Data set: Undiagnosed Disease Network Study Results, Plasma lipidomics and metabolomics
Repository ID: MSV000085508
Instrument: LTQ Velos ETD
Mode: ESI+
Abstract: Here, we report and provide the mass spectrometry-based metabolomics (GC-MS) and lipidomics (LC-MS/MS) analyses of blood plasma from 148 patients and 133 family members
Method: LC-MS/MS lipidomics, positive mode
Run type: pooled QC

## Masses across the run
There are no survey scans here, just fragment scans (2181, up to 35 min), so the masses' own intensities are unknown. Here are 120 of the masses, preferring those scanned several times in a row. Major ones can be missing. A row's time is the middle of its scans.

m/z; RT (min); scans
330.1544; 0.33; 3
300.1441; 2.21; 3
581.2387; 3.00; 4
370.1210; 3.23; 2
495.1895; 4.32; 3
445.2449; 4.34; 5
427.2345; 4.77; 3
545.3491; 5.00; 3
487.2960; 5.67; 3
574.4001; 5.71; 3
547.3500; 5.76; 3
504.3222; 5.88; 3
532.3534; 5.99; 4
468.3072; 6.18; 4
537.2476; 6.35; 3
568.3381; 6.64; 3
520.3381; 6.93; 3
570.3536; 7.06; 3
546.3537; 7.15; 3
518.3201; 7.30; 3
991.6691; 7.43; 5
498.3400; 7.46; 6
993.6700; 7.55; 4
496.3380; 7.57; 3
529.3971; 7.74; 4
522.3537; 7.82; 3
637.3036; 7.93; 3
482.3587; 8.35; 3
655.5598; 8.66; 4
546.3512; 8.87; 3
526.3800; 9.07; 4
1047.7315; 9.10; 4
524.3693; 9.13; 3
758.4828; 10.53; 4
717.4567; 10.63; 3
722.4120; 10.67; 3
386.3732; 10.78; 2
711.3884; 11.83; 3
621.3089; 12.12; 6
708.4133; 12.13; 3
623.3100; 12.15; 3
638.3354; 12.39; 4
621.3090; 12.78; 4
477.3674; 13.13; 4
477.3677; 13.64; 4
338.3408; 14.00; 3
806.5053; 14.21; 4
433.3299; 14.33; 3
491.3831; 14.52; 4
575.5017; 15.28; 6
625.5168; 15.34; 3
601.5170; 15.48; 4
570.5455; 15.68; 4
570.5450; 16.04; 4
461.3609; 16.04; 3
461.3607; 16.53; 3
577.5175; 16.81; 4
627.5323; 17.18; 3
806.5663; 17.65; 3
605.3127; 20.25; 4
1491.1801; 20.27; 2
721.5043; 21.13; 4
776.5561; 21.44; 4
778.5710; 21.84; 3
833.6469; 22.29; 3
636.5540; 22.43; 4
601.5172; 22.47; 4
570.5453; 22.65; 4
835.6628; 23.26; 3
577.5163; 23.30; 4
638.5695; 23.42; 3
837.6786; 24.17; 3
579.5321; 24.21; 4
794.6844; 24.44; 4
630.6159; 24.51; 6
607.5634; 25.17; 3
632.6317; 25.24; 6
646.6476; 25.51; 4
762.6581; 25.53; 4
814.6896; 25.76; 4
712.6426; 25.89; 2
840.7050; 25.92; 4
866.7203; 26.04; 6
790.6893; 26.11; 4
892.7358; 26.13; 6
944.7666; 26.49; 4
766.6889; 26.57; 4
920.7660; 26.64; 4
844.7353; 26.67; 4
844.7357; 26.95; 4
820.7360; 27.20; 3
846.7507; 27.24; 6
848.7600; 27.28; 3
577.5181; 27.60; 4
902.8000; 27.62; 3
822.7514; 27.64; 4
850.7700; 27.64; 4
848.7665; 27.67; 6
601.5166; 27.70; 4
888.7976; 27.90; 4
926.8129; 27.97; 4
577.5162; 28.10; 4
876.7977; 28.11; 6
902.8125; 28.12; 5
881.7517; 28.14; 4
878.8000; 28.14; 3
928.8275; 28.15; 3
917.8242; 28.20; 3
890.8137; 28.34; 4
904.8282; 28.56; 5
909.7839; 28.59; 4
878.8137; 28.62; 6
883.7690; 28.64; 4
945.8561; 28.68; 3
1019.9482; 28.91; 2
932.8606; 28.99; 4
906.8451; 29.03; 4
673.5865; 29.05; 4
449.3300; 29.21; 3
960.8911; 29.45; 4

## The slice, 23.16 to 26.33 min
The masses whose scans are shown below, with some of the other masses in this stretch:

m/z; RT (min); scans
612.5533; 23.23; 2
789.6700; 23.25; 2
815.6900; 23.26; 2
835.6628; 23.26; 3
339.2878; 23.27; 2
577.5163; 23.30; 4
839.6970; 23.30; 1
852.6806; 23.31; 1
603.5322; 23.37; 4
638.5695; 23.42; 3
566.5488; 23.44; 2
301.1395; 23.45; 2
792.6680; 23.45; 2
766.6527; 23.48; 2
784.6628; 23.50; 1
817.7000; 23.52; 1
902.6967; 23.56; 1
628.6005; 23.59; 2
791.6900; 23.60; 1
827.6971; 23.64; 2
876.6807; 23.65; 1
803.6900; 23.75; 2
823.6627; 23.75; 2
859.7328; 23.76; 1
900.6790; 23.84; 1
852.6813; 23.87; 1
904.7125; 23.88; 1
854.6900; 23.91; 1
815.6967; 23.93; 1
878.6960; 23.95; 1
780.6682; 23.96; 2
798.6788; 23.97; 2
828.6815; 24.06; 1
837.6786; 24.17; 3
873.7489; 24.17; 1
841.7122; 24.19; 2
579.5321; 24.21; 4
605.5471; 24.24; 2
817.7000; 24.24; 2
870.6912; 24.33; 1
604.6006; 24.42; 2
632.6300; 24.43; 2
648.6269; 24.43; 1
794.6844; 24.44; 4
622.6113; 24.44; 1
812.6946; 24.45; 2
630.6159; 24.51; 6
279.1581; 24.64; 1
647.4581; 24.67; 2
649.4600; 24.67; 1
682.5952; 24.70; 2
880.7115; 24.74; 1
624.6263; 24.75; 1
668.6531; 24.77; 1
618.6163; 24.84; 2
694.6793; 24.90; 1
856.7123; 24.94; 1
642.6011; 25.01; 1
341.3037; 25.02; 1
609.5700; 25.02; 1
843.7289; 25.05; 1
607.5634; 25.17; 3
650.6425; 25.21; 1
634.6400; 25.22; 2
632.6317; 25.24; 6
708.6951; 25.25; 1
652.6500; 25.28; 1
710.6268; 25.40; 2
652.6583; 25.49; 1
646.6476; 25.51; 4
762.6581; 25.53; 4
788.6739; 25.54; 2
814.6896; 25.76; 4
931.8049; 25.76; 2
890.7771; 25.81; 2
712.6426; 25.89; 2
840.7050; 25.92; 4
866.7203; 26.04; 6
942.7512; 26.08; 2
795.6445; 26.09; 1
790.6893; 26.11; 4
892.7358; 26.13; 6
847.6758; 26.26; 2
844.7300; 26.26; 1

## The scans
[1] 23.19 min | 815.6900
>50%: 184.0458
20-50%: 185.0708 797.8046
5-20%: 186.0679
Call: Best ion formula, uncertain: C47H94N2O6P+. What was isolated is the M+2 isotope of that ion.

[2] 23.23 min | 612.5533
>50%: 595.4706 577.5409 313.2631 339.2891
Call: The ion is C37H74NO5+. This scan alone may not settle the call.

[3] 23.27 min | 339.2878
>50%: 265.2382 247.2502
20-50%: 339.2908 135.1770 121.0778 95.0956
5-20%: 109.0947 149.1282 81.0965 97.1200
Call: The ion is C21H39O3+. This scan alone may not settle the call. Some main peaks are unassigned, so the spectrum may be mixed.

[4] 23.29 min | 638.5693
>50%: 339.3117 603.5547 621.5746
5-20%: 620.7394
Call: Best ion formula, uncertain: C39H76NO5+. Estimated probability 0.81. Likely class: Glycerolipids. This scan alone may not settle the call.
Peaks: 603.5547 = C39H73NO3+•

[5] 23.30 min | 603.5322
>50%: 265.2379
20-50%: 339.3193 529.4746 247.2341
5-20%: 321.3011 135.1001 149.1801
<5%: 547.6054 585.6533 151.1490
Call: Best ion formula, uncertain: C39H71O4+. Some main peaks are unassigned, so the spectrum may be mixed.

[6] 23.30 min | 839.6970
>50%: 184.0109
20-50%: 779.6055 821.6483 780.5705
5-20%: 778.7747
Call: Best ion formula, uncertain: C49H96N2O6P+. This scan alone may not settle the call.

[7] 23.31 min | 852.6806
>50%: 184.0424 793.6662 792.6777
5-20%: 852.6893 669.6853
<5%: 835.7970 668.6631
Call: A weak lead: PC O-42:4, C50H94NO7P, [M+H]+. This scan alone may not settle the call. Estimated probability 0.69.
Peaks: 793.6662 = C48H92NO5P+•; 852.6893 = C50H95NO7P+ (precursor)

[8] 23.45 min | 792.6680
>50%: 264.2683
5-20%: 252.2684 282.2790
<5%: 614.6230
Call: Probably HexCer 42:2;O2, C48H91NO8, as [M+H-H2O]+. Estimated probability 0.82.
Peaks: 252.2684 = C17H34N+; 264.2683 = C18H34N+; 282.2790 = C18H36NO+; 614.6230 = C42H80NO+ (C6H10O6 lost)

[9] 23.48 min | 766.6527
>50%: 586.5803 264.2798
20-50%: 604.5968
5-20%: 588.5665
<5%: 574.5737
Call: The ion is C46H88NO7+. This scan alone may not settle the call.

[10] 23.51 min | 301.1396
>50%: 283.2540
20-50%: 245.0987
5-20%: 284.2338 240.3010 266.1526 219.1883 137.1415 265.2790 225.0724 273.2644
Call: The ion is C16H22NaO4+. Another ion of the same compound would help confirm this.

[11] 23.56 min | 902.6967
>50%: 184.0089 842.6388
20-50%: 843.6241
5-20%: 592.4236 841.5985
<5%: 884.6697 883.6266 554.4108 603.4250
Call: Best ion formula, uncertain: C54H97NO7P+. This scan alone may not settle the call. Estimated probability 0.71.
Peaks: 842.6388 = C51H89NO6P+ (C3H8O lost); 843.6241 = C51H88O7P+ (C3H9N lost)

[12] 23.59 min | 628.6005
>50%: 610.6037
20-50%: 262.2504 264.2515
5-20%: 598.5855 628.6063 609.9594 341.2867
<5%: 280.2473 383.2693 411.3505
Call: Best ion formula, uncertain: C42H78NO2+. This scan alone may not settle the call. Some main peaks are unassigned, so the spectrum may be mixed.

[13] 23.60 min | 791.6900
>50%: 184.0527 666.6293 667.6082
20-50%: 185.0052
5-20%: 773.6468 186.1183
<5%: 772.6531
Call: Best ion formula, uncertain: C45H94N2O6P+. What was isolated is the M+2 isotope of that ion. Estimated probability 0.52.

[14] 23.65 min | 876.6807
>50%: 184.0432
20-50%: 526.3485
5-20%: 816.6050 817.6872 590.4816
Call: Best ion formula, uncertain: C52H95NO7P+. This scan alone may not settle the call. Estimated probability 0.75.

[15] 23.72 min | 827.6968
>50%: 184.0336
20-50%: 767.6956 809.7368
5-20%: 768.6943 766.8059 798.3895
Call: Best ion formula, uncertain: C48H96N2O6P+. This scan alone may not settle the call. Some main peaks are unassigned, so the spectrum may be mixed.

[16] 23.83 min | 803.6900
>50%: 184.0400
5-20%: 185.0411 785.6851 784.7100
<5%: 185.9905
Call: Best ion formula, uncertain: C46H94N2O6P+. What was isolated is the M+2 isotope of that ion. Estimated probability 0.54.

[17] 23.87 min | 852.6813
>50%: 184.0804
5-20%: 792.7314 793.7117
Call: Best ion formula, uncertain: C50H95NO7P+. This scan alone may not settle the call.

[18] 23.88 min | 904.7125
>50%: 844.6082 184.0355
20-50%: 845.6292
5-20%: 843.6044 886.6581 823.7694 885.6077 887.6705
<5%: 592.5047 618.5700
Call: Best ion formula, uncertain: C54H99NO7P+. This scan alone may not settle the call.

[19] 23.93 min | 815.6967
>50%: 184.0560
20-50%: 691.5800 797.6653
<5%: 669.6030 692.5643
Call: Best ion formula, uncertain: C47H96N2O6P+. Some main peaks are unassigned, so the spectrum may be mixed.

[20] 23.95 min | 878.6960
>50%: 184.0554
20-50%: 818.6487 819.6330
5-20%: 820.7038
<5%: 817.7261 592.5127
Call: Best ion formula, uncertain: C52H97NO7P+. This scan alone may not settle the call. Some main peaks are unassigned, so the spectrum may be mixed.

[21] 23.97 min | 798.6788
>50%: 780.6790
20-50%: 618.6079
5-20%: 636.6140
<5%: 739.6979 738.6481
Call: The ion is C47H92NO8+. This scan alone may not settle the call.

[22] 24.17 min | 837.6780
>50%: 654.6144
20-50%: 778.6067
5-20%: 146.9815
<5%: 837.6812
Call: Probably SM 42:1;O2, C47H95N2O6P, as [M+Na]+. Estimated probability 0.83.
Peaks: 146.9815 = C2H5NaO4P+; 778.6067 = C44H86NNaO6P+ (C3H9N lost); 837.6812 = C47H95N2NaO6P+ (precursor)

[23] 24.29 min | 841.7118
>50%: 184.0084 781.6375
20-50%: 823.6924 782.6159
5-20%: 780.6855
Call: The ion is C49H98N2O6P+. This scan alone may not settle the call.

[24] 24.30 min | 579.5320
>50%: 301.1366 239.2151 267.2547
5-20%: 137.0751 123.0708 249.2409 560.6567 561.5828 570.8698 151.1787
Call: The ion is C37H71O4+. This scan alone may not settle the call.

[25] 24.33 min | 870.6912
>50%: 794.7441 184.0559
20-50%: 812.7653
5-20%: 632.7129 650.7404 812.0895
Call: Best ion formula, uncertain: C50H97NO8P+. This scan alone may not settle the call. Some main peaks are unassigned, so the spectrum may be mixed.

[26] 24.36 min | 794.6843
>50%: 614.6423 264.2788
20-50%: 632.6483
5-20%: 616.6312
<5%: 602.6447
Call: The ion is C48H92NO7+. This scan alone may not settle the call.

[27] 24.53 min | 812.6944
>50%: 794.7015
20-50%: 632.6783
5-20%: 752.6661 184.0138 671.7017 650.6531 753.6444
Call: The ion is C48H94NO8+. This scan alone may not settle the call. Some main peaks are unassigned, so the spectrum may be mixed.

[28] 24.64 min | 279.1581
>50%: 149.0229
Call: Ion C16H23O4+, likely [M+H]+ of C16H22O4; structure open. Estimated probability 0.76. Likely class: Benzene and substituted derivatives. This scan alone may not settle the call.
Ranked candidates for C16H22O4 [M+H]+: Dibutyl phthalate, CCCCOC(=O)c1ccccc1C(=O)OCCCC 0.25; Diisobutyl phthalate, CC(C)COC(=O)c1ccccc1C(=O)OCC(C)C 0.06; Octyl hydrogen phthalate, CCCCCCCCOC(=O)c1ccccc1C(=O)O 0.06; other 0.63
Peaks: 149.0229 = C8H5O3+ (C8H18O lost)

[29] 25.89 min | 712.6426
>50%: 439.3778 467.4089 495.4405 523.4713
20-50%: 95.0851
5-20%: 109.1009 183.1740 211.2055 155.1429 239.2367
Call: Lipid: TG 40:0 (C43H82O6, [M+NH4]+).
Peaks: 95.0851 = C7H11+; 109.1009 = C8H13+; 155.1429 = C10H19O+; 183.1740 = C12H23O+; 211.2055 = C14H27O+; 239.2367 = C16H31O+; 439.3778 = C27H51O4+; 467.4089 = C29H55O4+; 495.4405 = C31H59O4+; 523.4713 = C33H63O4+ (C10H23NO2 lost)

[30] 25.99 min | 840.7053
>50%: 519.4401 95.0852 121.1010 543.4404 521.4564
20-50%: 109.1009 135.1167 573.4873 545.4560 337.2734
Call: Lipid: TG 50:6 (C53H90O6, [M+NH4]+).
Peaks: 95.0852 = C7H11+; 109.1009 = C8H13+; 121.1010 = C9H13+; 135.1167 = C10H15+; 337.2734 = C21H37O3+; 519.4401 = C33H59O4+; 521.4564 = C33H61O4+; 543.4404 = C35H59O4+; 545.4560 = C35H61O4+; 573.4873 = C37H65O4+

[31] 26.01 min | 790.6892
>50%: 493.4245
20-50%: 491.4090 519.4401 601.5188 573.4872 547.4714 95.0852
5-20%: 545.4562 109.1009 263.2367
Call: [M+NH4]+ of TG 46:3, C49H88O6 (rule-based lipid annotation).
Peaks: 95.0852 = C7H11+; 109.1009 = C8H13+; 263.2367 = C18H31O+; 491.4090 = C31H55O4+; 493.4245 = C31H57O4+; 519.4401 = C33H59O4+; 545.4562 = C35H61O4+; 547.4714 = C35H63O4+; 573.4872 = C37H65O4+; 601.5188 = C39H69O4+ (C10H23NO2 lost)

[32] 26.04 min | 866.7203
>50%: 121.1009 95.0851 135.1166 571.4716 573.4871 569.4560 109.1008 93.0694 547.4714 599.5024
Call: triacylglycerol; TG 52:7; C55H92O6; [M+NH4]+.
Peaks: 93.0694 = C7H9+; 95.0851 = C7H11+; 109.1008 = C8H13+; 121.1009 = C9H13+; 135.1166 = C10H15+; 547.4714 = C35H63O4+; 569.4560 = C37H61O4+; 571.4716 = C37H63O4+; 573.4871 = C37H65O4+; 599.5024 = C39H67O4+

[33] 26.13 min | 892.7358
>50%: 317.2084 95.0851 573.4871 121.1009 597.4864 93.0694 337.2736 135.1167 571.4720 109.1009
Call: Level 3: TG 54:8 | C57H94O6 | [M+NH4]+.
Peaks: 93.0694 = C7H9+; 95.0851 = C7H11+; 109.1009 = C8H13+; 121.1009 = C9H13+; 135.1167 = C10H15+; 337.2736 = C21H37O3+; 571.4720 = C37H63O4+; 573.4871 = C37H65O4+; 597.4864 = C39H65O4+

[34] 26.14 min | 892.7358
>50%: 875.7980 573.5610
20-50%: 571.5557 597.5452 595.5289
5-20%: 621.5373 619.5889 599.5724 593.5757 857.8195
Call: Best ion formula, uncertain: C57H98NO6+.

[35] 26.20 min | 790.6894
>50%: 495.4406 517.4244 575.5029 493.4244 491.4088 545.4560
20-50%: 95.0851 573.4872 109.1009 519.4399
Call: Lipid: TG 46:3 (C49H88O6, [M+NH4]+). Only the total of carbons and double bonds is known.
Peaks: 95.0851 = C7H11+; 109.1009 = C8H13+; 491.4088 = C31H55O4+; 493.4244 = C31H57O4+; 495.4406 = C31H59O4+; 517.4244 = C33H57O4+; 519.4399 = C33H59O4+; 545.4560 = C35H61O4+; 573.4872 = C37H65O4+; 575.5029 = C37H67O4+

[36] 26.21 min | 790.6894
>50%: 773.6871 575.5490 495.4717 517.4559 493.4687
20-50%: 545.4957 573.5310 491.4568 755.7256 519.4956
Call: Best ion formula, uncertain: C49H92NO6+.

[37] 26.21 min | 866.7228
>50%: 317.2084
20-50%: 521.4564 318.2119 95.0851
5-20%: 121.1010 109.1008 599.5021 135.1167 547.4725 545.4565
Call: The ion is C55H96NO6+. Estimated probability 0.96.
Peaks: 95.0851 = C7H11+; 109.1008 = C8H13+; 121.1010 = C9H13+; 135.1167 = C10H15+; 521.4564 = C33H61O4+; 545.4565 = C35H61O4+; 547.4725 = C35H63O4+; 599.5021 = C39H67O4+

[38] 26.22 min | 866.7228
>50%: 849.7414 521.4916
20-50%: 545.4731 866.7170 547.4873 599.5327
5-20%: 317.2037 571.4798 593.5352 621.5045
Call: The ion is C55H96NO6+. This scan alone may not settle the call.

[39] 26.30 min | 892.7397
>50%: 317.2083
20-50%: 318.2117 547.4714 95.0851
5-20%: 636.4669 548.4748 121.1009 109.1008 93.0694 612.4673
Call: The ion is C57H98NO6+.

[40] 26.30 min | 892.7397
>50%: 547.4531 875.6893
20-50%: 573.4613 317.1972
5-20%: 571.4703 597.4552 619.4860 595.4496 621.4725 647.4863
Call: Best ion formula, uncertain: C57H98NO6+. This scan alone may not settle the call.

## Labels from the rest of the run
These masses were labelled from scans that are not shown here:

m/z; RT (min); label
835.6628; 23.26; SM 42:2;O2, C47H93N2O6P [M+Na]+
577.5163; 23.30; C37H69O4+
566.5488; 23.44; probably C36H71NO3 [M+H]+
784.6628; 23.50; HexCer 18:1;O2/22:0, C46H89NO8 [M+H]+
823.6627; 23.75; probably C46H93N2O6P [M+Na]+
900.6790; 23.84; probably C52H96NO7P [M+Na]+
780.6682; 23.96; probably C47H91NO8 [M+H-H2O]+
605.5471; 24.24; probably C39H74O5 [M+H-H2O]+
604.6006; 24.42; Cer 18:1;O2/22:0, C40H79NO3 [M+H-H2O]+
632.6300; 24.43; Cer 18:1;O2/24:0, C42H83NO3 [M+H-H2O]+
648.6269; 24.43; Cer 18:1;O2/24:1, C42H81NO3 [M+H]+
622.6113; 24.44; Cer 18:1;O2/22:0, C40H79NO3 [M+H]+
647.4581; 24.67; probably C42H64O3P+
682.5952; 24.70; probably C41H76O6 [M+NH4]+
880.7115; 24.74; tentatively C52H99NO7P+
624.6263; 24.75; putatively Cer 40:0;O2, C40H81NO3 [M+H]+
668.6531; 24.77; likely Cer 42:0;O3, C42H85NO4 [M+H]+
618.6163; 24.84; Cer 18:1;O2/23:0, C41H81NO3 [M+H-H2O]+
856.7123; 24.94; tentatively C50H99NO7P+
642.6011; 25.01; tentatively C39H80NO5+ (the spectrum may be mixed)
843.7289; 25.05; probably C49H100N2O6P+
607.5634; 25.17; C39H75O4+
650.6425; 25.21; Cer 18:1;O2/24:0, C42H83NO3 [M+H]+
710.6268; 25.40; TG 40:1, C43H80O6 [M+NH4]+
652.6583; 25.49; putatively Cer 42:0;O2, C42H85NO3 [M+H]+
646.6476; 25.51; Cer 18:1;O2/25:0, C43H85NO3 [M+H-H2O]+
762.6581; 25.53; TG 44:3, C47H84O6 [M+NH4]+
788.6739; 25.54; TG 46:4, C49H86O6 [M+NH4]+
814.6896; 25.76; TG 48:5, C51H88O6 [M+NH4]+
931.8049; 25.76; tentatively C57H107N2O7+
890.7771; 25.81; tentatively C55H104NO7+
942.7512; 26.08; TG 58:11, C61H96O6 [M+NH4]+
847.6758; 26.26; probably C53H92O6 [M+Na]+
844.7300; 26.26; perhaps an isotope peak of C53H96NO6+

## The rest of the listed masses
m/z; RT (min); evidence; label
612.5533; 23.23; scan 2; probably C37H74NO5+
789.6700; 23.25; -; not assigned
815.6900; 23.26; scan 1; perhaps an isotope peak of C47H94N2O6P+
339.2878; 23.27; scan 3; probably C21H39O3+ (the spectrum may be mixed)
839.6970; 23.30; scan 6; tentatively C49H96N2O6P+
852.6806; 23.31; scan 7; tentatively PC O-42:4, C50H94NO7P [M+H]+
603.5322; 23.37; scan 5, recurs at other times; tentatively C39H71O4+ (the spectrum may be mixed) (perhaps background, or a peak's tail)
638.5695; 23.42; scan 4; tentatively C39H76NO5+
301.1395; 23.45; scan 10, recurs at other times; probably C16H22NaO4+ (perhaps background, or a peak's tail)
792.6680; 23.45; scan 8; likely HexCer 42:2;O2, C48H91NO8 [M+H-H2O]+
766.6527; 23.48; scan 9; probably C46H88NO7+
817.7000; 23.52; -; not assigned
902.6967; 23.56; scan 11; tentatively C54H97NO7P+
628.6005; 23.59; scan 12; tentatively C42H78NO2+ (the spectrum may be mixed)
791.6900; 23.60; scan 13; perhaps an isotope peak of C45H94N2O6P+
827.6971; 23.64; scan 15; tentatively C48H96N2O6P+ (the spectrum may be mixed)
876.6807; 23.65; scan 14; tentatively C52H95NO7P+
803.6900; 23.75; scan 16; perhaps an isotope peak of C46H94N2O6P+
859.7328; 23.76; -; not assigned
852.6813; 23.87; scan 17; tentatively C50H95NO7P+
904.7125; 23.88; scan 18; tentatively C54H99NO7P+
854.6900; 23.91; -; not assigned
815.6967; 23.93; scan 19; tentatively C47H96N2O6P+ (the spectrum may be mixed)
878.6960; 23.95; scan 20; tentatively C52H97NO7P+ (the spectrum may be mixed)
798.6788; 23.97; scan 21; probably C47H92NO8+
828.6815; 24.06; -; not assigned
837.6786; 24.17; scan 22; likely SM 42:1;O2, C47H95N2O6P [M+Na]+
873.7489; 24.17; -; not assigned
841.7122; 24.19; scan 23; probably C49H98N2O6P+
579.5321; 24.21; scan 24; probably C37H71O4+
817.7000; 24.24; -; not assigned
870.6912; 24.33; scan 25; tentatively C50H97NO8P+ (the spectrum may be mixed)
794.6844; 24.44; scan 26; probably C48H92NO7+
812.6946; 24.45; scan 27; probably C48H94NO8+ (the spectrum may be mixed)
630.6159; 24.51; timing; probably [M+H-H2O]+ of the molecule that gives 648.6269 (Cer 18:1;O2/24:1)
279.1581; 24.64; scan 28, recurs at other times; probably C16H22O4 [M+H]+ (perhaps background, or a peak's tail)
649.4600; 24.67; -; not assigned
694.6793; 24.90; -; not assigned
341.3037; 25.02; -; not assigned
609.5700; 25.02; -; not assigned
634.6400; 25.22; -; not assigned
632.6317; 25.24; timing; probably [M+H-H2O]+ of the molecule that gives 650.6425 (Cer 18:1;O2/24:0)
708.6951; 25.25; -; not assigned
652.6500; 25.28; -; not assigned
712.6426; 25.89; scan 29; TG 40:0, C43H82O6 [M+NH4]+
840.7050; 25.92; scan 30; TG 50:6, C53H90O6 [M+NH4]+
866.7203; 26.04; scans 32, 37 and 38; TG 52:7, C55H92O6 [M+NH4]+
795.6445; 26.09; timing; probably [M+Na]+ of the molecule that gives 790.6893 (TG 46:3)
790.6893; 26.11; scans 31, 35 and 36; TG 46:3, C49H88O6 [M+NH4]+
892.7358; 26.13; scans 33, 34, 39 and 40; TG 54:8, C57H94O6 [M+NH4]+

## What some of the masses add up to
- At 24.43 min, 2 masses probably come from one molecule, Cer 18:1;O2/24:1 (C42H81NO3): 648.6269 [M+H]+ and 630.6159 [M+H-H2O]+.
- At 25.21 min, 2 masses probably come from one molecule, Cer 18:1;O2/24:0 (C42H83NO3): 650.6425 [M+H]+ and 632.6317 [M+H-H2O]+.
- At 26.11 min, 2 masses probably come from one molecule, TG 46:3 (C49H88O6): 790.6893 [M+NH4]+ and 795.6445 [M+Na]+.